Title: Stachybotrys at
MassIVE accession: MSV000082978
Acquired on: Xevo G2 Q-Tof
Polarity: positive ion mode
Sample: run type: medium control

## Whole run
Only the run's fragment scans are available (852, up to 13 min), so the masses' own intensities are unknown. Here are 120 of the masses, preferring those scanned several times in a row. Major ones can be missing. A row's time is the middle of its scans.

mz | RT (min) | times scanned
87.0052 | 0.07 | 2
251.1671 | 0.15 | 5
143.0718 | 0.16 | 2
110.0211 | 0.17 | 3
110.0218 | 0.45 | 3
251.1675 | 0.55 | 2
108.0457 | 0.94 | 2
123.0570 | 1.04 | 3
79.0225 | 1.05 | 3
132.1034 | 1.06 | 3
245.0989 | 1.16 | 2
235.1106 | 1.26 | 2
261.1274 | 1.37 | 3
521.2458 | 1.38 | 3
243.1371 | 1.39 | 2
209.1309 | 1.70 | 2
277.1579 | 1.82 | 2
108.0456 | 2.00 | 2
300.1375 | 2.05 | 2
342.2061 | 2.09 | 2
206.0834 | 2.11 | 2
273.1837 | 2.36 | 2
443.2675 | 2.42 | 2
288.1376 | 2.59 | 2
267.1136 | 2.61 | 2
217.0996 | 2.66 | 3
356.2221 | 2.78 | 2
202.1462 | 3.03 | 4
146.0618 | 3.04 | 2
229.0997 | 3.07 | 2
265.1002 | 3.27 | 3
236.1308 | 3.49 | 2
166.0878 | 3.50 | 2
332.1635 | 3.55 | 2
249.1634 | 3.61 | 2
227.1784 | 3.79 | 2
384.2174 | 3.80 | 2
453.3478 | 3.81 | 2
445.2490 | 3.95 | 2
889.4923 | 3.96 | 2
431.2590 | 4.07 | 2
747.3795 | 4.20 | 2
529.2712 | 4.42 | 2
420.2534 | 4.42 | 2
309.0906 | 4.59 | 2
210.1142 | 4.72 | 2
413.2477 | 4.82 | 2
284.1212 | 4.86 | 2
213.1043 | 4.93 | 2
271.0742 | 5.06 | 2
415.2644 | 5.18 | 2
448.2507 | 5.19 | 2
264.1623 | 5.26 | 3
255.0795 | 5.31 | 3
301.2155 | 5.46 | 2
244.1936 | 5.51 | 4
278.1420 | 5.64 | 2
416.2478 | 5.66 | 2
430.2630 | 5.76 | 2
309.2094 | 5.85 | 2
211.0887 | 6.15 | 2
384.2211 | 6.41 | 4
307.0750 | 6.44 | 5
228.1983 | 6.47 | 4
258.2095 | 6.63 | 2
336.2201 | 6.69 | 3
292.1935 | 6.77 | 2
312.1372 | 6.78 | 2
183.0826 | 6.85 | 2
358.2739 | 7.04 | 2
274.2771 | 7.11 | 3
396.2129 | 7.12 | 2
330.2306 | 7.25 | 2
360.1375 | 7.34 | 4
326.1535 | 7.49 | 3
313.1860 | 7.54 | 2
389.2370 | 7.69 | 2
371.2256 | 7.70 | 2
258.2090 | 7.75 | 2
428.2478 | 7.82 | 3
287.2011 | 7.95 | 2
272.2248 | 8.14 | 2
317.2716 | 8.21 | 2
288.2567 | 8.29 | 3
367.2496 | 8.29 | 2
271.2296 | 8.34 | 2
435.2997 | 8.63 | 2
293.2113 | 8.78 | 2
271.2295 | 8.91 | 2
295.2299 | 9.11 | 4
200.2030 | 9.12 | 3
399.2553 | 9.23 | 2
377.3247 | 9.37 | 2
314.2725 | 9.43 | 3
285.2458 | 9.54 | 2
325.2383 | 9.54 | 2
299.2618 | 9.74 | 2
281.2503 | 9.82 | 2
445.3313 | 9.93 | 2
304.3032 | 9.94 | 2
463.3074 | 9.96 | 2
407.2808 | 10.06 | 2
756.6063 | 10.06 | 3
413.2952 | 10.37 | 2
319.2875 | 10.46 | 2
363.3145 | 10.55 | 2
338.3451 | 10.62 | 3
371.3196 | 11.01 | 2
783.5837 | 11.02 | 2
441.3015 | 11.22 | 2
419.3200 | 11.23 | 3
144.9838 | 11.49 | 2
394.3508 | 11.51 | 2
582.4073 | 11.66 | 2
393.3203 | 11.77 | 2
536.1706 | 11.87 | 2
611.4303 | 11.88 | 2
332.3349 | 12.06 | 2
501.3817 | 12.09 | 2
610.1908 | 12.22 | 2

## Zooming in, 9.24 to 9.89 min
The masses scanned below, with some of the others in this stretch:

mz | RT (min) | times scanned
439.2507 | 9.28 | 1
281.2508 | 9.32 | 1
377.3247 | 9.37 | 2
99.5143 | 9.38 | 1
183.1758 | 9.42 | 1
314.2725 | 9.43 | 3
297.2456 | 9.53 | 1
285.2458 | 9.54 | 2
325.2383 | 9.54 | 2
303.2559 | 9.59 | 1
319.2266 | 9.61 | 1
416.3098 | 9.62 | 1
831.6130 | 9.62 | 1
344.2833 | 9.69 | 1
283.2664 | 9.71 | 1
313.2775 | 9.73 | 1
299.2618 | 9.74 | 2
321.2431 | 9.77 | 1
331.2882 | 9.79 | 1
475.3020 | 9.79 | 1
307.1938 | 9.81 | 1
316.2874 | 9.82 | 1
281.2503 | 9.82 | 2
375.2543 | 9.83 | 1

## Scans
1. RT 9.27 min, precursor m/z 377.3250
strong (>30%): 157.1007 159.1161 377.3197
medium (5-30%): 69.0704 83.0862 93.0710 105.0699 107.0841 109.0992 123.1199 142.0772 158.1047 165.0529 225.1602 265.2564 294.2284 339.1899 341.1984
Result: Best ion formula, uncertain: C28H41+. This spectrum alone may not be enough to confirm it.

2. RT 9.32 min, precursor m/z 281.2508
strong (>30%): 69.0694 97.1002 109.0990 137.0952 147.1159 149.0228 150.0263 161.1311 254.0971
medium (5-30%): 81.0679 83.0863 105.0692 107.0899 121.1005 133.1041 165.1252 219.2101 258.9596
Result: Ion formula C18H33O2+; adduct and structure open. Some main peaks are unassigned, so the spectrum may be mixed.

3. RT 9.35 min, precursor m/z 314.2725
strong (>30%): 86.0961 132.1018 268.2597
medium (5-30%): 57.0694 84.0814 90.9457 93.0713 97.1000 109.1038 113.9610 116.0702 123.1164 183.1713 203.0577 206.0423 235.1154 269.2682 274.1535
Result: Ion C18H36NO3+, likely [M+H]+ of C18H35NO3; structure open. Class: Carboxylic acids and derivatives.
Annotated peaks:
- 132.1018 C6H14NO2+
- 123.1164 C9H15+
- 116.0702 C5H10NO2+
- 97.1000 C7H13+
- 86.0961 C5H12N+
- 84.0814 C5H10N+
- 57.0694 C4H9+
Ranked candidates for C18H35NO3 [M+H]+:
- 2-(dodecanoylamino)-4-methylpentanoic acid, CCCCCCCCCCCC(=O)NC(CC(C)C)C(=O)O, p=16%
- 2-(dodecanoylamino)-3-methylpentanoic acid, CCCCCCCCCCCC(=O)NC(C(=O)O)C(C)CC, p=9%
- not listed, p=75%

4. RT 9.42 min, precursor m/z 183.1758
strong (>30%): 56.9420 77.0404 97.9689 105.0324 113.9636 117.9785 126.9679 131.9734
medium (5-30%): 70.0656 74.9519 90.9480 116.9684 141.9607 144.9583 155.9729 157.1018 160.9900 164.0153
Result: No confident formula. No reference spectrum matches.

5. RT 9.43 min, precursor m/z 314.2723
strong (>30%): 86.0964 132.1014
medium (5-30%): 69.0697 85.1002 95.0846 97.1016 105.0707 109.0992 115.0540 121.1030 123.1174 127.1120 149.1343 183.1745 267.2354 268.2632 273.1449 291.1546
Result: Ion C18H36NO3+, likely [M+H]+ of C18H35NO3; structure open. Class: Carboxylic acids and derivatives.
Annotated peaks:
- 268.2632 C17H34NO+
- 183.1745 C12H23O+
- 132.1014 C6H14NO2+
- 127.1120 C8H15O+
- 123.1174 C9H15+
- 115.0540 C9H7+
- 105.0707 C8H9+
- 97.1016 C7H13+
- 95.0846 C7H11+
- 86.0964 C5H12N+
- 85.1002 C6H13+
- 69.0697 C5H9+
Ranked candidates for C18H35NO3 [M+H]+:
- 2-(dodecanoylamino)-4-methylpentanoic acid, CCCCCCCCCCCC(=O)NC(CC(C)C)C(=O)O, p=7%
- 2-(dodecanoylamino)-3-methylpentanoic acid, CCCCCCCCCCCC(=O)NC(C(=O)O)C(C)CC, p=3%
- not listed, p=90%

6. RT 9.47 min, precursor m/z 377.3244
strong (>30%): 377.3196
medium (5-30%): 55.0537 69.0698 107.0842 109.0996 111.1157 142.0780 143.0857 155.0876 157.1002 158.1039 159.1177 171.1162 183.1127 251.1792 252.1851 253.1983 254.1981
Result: By mass alone: 171.1162 C13H15+, 157.1002 C12H13+, 143.0857 C11H11+, 111.1157 C8H15+, 69.0698 C5H9+, 55.0537 C4H7+. No confident formula. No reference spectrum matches.

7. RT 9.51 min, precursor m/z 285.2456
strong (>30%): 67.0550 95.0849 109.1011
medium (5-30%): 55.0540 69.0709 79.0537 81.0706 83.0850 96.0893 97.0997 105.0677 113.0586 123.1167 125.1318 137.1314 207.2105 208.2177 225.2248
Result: Ion formula C17H33O3+; adduct and structure open.
Annotated peaks:
- 207.2105 C15H27+
- 137.1314 C10H17+
- 125.1318 C9H17+
- 123.1167 C9H15+
- 113.0586 C6H9O2+
- 109.1011 C8H13+
- 95.0849 C7H11+
- 83.0850 C6H11+
- 81.0706 C6H9+
- 79.0537 C6H7+
- 67.0550 C5H7+
- 55.0540 C4H7+

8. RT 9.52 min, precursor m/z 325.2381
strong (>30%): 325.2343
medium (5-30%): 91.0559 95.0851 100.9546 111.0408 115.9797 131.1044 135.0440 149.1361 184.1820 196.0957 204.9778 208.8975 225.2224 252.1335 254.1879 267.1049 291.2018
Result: Ion formula C17H34NaO4+; adduct and structure open. This ion alone may not settle the call.

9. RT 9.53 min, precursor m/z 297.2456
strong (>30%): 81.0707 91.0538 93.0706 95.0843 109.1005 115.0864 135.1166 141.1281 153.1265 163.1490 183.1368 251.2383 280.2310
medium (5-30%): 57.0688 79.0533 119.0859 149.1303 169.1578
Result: Ion formula C18H33O3+; adduct and structure open.
Annotated peaks:
- 183.1368 C11H19O2+
- 169.1578 C11H21O+
- 153.1265 C10H17O+
- 141.1281 C9H17O+
- 135.1166 C10H15+
- 119.0859 C9H11+
- 109.1005 C8H13+
- 95.0843 C7H11+
- 93.0706 C7H9+
- 91.0538 C7H7+
- 81.0707 C6H9+
- 79.0533 C6H7+
- 57.0688 C4H9+

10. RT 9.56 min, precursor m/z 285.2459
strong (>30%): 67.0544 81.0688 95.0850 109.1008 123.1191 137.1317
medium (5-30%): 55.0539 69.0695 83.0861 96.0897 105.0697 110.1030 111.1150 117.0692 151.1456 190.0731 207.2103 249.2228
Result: Best ion formula, uncertain: C17H33O3+.
Annotated peaks:
- 207.2103 C15H27+
- 137.1317 C10H17+
- 117.0692 C9H9+
- 109.1008 C8H13+
- 105.0697 C8H9+
- 95.0850 C7H11+
- 83.0861 C6H11+
- 81.0688 C6H9+
- 69.0695 C5H9+
- 67.0544 C5H7+
- 55.0539 C4H7+

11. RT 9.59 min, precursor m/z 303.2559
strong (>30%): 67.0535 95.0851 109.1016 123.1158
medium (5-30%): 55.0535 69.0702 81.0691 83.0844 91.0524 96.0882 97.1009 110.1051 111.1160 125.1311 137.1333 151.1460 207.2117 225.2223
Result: Ion C17H35O4+, likely [M+H]+ of C17H34O4; structure open.
Annotated peaks:
- 225.2223 C15H29O+
- 207.2117 C15H27+
- 137.1333 C10H17+
- 125.1311 C9H17+
- 123.1158 C9H15+
- 111.1160 C8H15+
- 109.1016 C8H13+
- 97.1009 C7H13+
- 95.0851 C7H11+
- 83.0844 C6H11+
- 81.0691 C6H9+
- 69.0702 C5H9+
- 67.0535 C5H7+
- 55.0535 C4H7+

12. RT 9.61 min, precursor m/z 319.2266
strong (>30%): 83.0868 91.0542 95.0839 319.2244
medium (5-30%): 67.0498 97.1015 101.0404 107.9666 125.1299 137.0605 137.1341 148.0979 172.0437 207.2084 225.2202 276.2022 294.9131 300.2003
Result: Ion formula C18H32NaO3+; adduct and structure open. This ion alone may not settle the call.

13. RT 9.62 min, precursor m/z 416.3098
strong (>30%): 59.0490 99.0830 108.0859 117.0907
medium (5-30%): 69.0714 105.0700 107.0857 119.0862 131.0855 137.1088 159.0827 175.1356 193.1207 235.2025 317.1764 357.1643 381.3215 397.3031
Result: By mass alone: 131.0855 C10H11+, 119.0862 C9H11+, 107.0857 C8H11+, 105.0700 C8H9+, 59.0490 C3H7O+. No confident formula. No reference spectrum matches.

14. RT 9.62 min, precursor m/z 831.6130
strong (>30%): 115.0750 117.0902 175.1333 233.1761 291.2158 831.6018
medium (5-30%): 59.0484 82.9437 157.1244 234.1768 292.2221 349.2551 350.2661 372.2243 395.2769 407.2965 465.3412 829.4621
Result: Best ion formula, uncertain: C42H87O15+.
Annotated peaks:
- 831.6018 precursor
- 465.3412 C24H49O8+
- 395.2769 C23H39O5+
- 291.2158 C15H31O5+
- 175.1333 C9H19O3+
- 117.0902 C6H13O2+
- 115.0750 C6H11O2+
- 59.0484 C3H7O+

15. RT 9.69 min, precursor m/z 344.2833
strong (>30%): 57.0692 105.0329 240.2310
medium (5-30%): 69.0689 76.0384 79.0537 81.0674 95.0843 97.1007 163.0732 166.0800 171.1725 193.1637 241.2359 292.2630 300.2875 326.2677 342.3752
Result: Ion formula C19H38NO4+; adduct and structure open.
Annotated peaks:
- 326.2677 C19H36NO3+
- 300.2875 C18H38NO2+
- 240.2310 C15H30NO+
- 105.0329 C7H5O+
- 97.1007 C7H13+
- 95.0843 C7H11+
- 79.0537 C6H7+
- 76.0384 C2H6NO2+
- 69.0689 C5H9+
- 57.0692 C4H9+

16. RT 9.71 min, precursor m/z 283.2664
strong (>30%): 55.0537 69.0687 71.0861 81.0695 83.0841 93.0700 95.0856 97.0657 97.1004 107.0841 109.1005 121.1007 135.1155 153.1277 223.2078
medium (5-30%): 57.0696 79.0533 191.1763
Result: A weak lead: FA 18:1, C18H34O2, [M+H]+.
Annotated peaks:
- 153.1277 C10H17O+
- 135.1155 C10H15+
- 121.1007 C9H13+
- 109.1005 C8H13+
- 97.1004 C7H13+
- 95.0856 C7H11+
- 93.0700 C7H9+
- 81.0695 C6H9+
- 79.0533 C6H7+
- 71.0861 C5H11+
- 69.0687 C5H9+
- 57.0696 C4H9+
- 55.0537 C4H7+

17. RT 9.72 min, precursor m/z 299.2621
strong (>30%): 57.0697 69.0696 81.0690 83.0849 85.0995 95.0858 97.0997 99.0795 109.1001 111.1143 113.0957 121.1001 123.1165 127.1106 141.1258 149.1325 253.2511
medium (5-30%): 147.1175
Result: Ion C18H35O3+, likely [M+H]+ of C18H34O3; structure open.
Annotated peaks:
- 253.2511 C17H33O+
- 149.1325 C11H17+
- 147.1175 C11H15+
- 127.1106 C8H15O+
- 123.1165 C9H15+
- 121.1001 C9H13+
- 113.0957 C7H13O+
- 109.1001 C8H13+
- 99.0795 C6H11O+
- 95.0858 C7H11+
- 83.0849 C6H11+
- 81.0690 C6H9+
- 69.0696 C5H9+
- 57.0697 C4H9+
Ranked candidates for C18H34O3 [M+H]+:
- 12-Oxooctadecanoic acid, CCCCCCC(=O)CCCCCCCCCCC(=O)O, p=17%
- 9-Oxooctadecanoic acid, CCCCCCCCCC(=O)CCCCCCCC(=O)O, p=4%
- not listed, p=79%

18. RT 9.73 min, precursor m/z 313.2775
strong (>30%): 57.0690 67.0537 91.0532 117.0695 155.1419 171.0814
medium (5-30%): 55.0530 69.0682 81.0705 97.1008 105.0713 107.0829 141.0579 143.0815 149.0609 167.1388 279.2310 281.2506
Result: Best ion formula, uncertain: C19H37O3+.

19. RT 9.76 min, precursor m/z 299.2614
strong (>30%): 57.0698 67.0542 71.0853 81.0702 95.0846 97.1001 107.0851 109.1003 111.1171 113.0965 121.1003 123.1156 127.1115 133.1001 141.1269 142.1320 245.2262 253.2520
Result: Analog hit: 8-hydroxy-8-(3-octyloxiran-2-yl)octanoic acid | CCCCCCCCC1OC1C(O)CCCCCCC(=O)O | [M+H-H2O]+ | delta +2.0157 | +H2. That gives C18H35O3+. Probably two more hydrogens (a reduced form); the site is not known. The scaffold is a hypothesis.
Annotated peaks:
- 253.2520 C17H33O+
- 245.2262 C18H29+
- 141.1269 C9H17O+
- 133.1001 C10H13+
- 127.1115 C8H15O+
- 123.1156 C9H15+
- 121.1003 C9H13+
- 113.0965 C7H13O+
- 111.1171 C8H15+
- 109.1003 C8H13+
- 107.0851 C8H11+
- 97.1001 C7H13+
- 95.0846 C7H11+
- 81.0702 C6H9+
- 71.0853 C5H11+
- 67.0542 C5H7+
- 57.0698 C4H9+

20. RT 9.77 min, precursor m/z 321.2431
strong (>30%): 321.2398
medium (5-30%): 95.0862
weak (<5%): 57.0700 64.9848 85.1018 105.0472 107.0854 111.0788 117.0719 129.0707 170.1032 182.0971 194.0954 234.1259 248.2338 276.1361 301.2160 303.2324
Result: Elutes with scan 17, and the two masses fit one molecule, C18H34O3, as [M+H]+ there and [M+Na]+ here. So this ion is probably C18H34NaO3+.

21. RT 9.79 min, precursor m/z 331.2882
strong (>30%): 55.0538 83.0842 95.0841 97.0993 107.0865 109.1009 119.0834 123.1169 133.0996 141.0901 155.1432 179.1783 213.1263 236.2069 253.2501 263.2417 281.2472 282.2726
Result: By mass alone: 123.1169 C9H15+, 109.1009 C8H13+, 55.0538 C4H7+. No confident formula. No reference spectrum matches.

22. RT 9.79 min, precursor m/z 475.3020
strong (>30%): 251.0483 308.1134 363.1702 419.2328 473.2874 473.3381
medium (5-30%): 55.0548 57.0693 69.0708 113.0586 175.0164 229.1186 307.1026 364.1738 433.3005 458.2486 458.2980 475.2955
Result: Best ion formula, uncertain: C28H44O4P+.

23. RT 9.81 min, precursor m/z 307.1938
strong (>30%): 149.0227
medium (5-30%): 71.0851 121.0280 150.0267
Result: Ion C18H27O4+, likely [M+H]+ of C18H26O4; structure open. Class: Benzene and substituted derivatives.
Annotated peaks:
- 149.0227 C8H5O3+
- 121.0280 C7H5O2+
- 71.0851 C5H11+
Ranked candidates for C18H26O4 [M+H]+:
- Dipentyl phthalate, CCCCCOC(=O)c1ccccc1C(=O)OCCCCC, p=29%
- not listed, p=71%

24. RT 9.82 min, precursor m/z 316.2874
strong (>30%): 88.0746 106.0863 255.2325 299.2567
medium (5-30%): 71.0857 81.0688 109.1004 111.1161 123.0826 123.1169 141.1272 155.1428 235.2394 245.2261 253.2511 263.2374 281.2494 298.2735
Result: Appears at about the same time as scan 17, and the two masses fit one molecule, C18H34O3, as [M+H]+ there and [M+NH4]+ here. That would make the ion C18H38NO3+.
Annotated peaks:
- 299.2567 C18H35O3+
- 298.2735 C18H36NO2+
- 263.2374 C18H31O+
- 255.2325 C16H31O2+
- 253.2511 C17H33O+
- 245.2261 C18H29+
- 155.1428 C10H19O+
- 141.1272 C9H17O+
- 123.1169 C9H15+
- 111.1161 C8H15+
- 109.1004 C8H13+
- 106.0863 C4H12NO2+
- 88.0746 C4H10NO+
- 81.0688 C6H9+
- 71.0857 C5H11+
Ranked candidates for C18H37NO3 [M+H]+:
- N,N-bis(2-hydroxyethyl)tetradecanamide, CCCCCCCCCCCCCC(=O)N(CCO)CCO, p=21%
- not listed, p=79%

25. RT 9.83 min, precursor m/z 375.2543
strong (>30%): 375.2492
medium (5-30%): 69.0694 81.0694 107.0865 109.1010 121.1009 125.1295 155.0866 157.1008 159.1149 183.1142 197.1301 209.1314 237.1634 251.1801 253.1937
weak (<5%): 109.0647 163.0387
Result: Ion formula C23H35O4+; adduct and structure open. This scan alone may not settle the call.

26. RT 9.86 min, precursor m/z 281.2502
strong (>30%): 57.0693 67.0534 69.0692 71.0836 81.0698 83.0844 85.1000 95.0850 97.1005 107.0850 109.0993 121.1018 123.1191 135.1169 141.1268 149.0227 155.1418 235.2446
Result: Comes out with scan 17, and the two masses fit one molecule, C18H34O3, as [M+H]+ there and [M+H-H2O]+ here. The ion is then C18H33O2+.
Annotated peaks:
- 155.1418 C10H19O+
- 141.1268 C9H17O+
- 135.1169 C10H15+
- 121.1018 C9H13+
- 107.0850 C8H11+
- 97.1005 C7H13+
- 95.0850 C7H11+
- 85.1000 C6H13+
- 83.0844 C6H11+
- 81.0698 C6H9+
- 69.0692 C5H9+
- 67.0534 C5H7+
- 57.0693 C4H9+

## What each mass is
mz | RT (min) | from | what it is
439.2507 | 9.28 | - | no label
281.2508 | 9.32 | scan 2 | probably C18H33O2+ (the spectrum may be mixed)
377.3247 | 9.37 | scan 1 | tentatively C28H41+
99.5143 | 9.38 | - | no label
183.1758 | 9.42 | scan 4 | no label
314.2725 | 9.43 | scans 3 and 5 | probably C18H35NO3 [M+H]+
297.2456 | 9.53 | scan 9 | C18H33O3+
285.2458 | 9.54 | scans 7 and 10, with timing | probably [M+H-H2O]+ of the molecule that gives 303.2559 (C17H34O4)
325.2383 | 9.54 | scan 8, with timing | probably [M+Na]+ of the molecule that gives 303.2559 (C17H34O4)
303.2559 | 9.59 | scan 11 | probably C17H34O4 [M+H]+
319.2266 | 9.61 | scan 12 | probably C18H32NaO3+
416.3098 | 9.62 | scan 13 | no label
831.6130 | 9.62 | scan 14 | tentatively C42H87O15+
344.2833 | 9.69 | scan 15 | C19H38NO4+
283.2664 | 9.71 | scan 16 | tentatively FA 18:1, C18H34O2 [M+H]+
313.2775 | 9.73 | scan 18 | tentatively C19H37O3+
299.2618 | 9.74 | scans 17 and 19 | probably C18H34O3 [M+H]+
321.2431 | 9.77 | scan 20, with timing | probably [M+Na]+ of the molecule that gives 299.2618 (C18H34O3)
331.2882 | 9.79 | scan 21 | no label
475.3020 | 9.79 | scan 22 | tentatively C28H44O4P+
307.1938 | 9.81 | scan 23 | probably C18H26O4 [M+H]+
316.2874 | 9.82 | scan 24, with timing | probably [M+NH4]+ of the molecule that gives 299.2618 (C18H34O3)
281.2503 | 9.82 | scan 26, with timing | probably [M+H-H2O]+ of the molecule that gives 299.2618 (C18H34O3)
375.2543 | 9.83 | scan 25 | probably C23H35O4+

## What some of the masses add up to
- At 9.59 min, 3 masses probably come from one molecule, C17H34O4: 303.2559 [M+H]+, 325.2383 [M+Na]+ and 285.2458 [M+H-H2O]+.
- At 9.74 min, 4 masses probably come from one molecule, C18H34O3: 299.2618 [M+H]+, 321.2431 [M+Na]+, 316.2874 [M+NH4]+ and 281.2503 [M+H-H2O]+.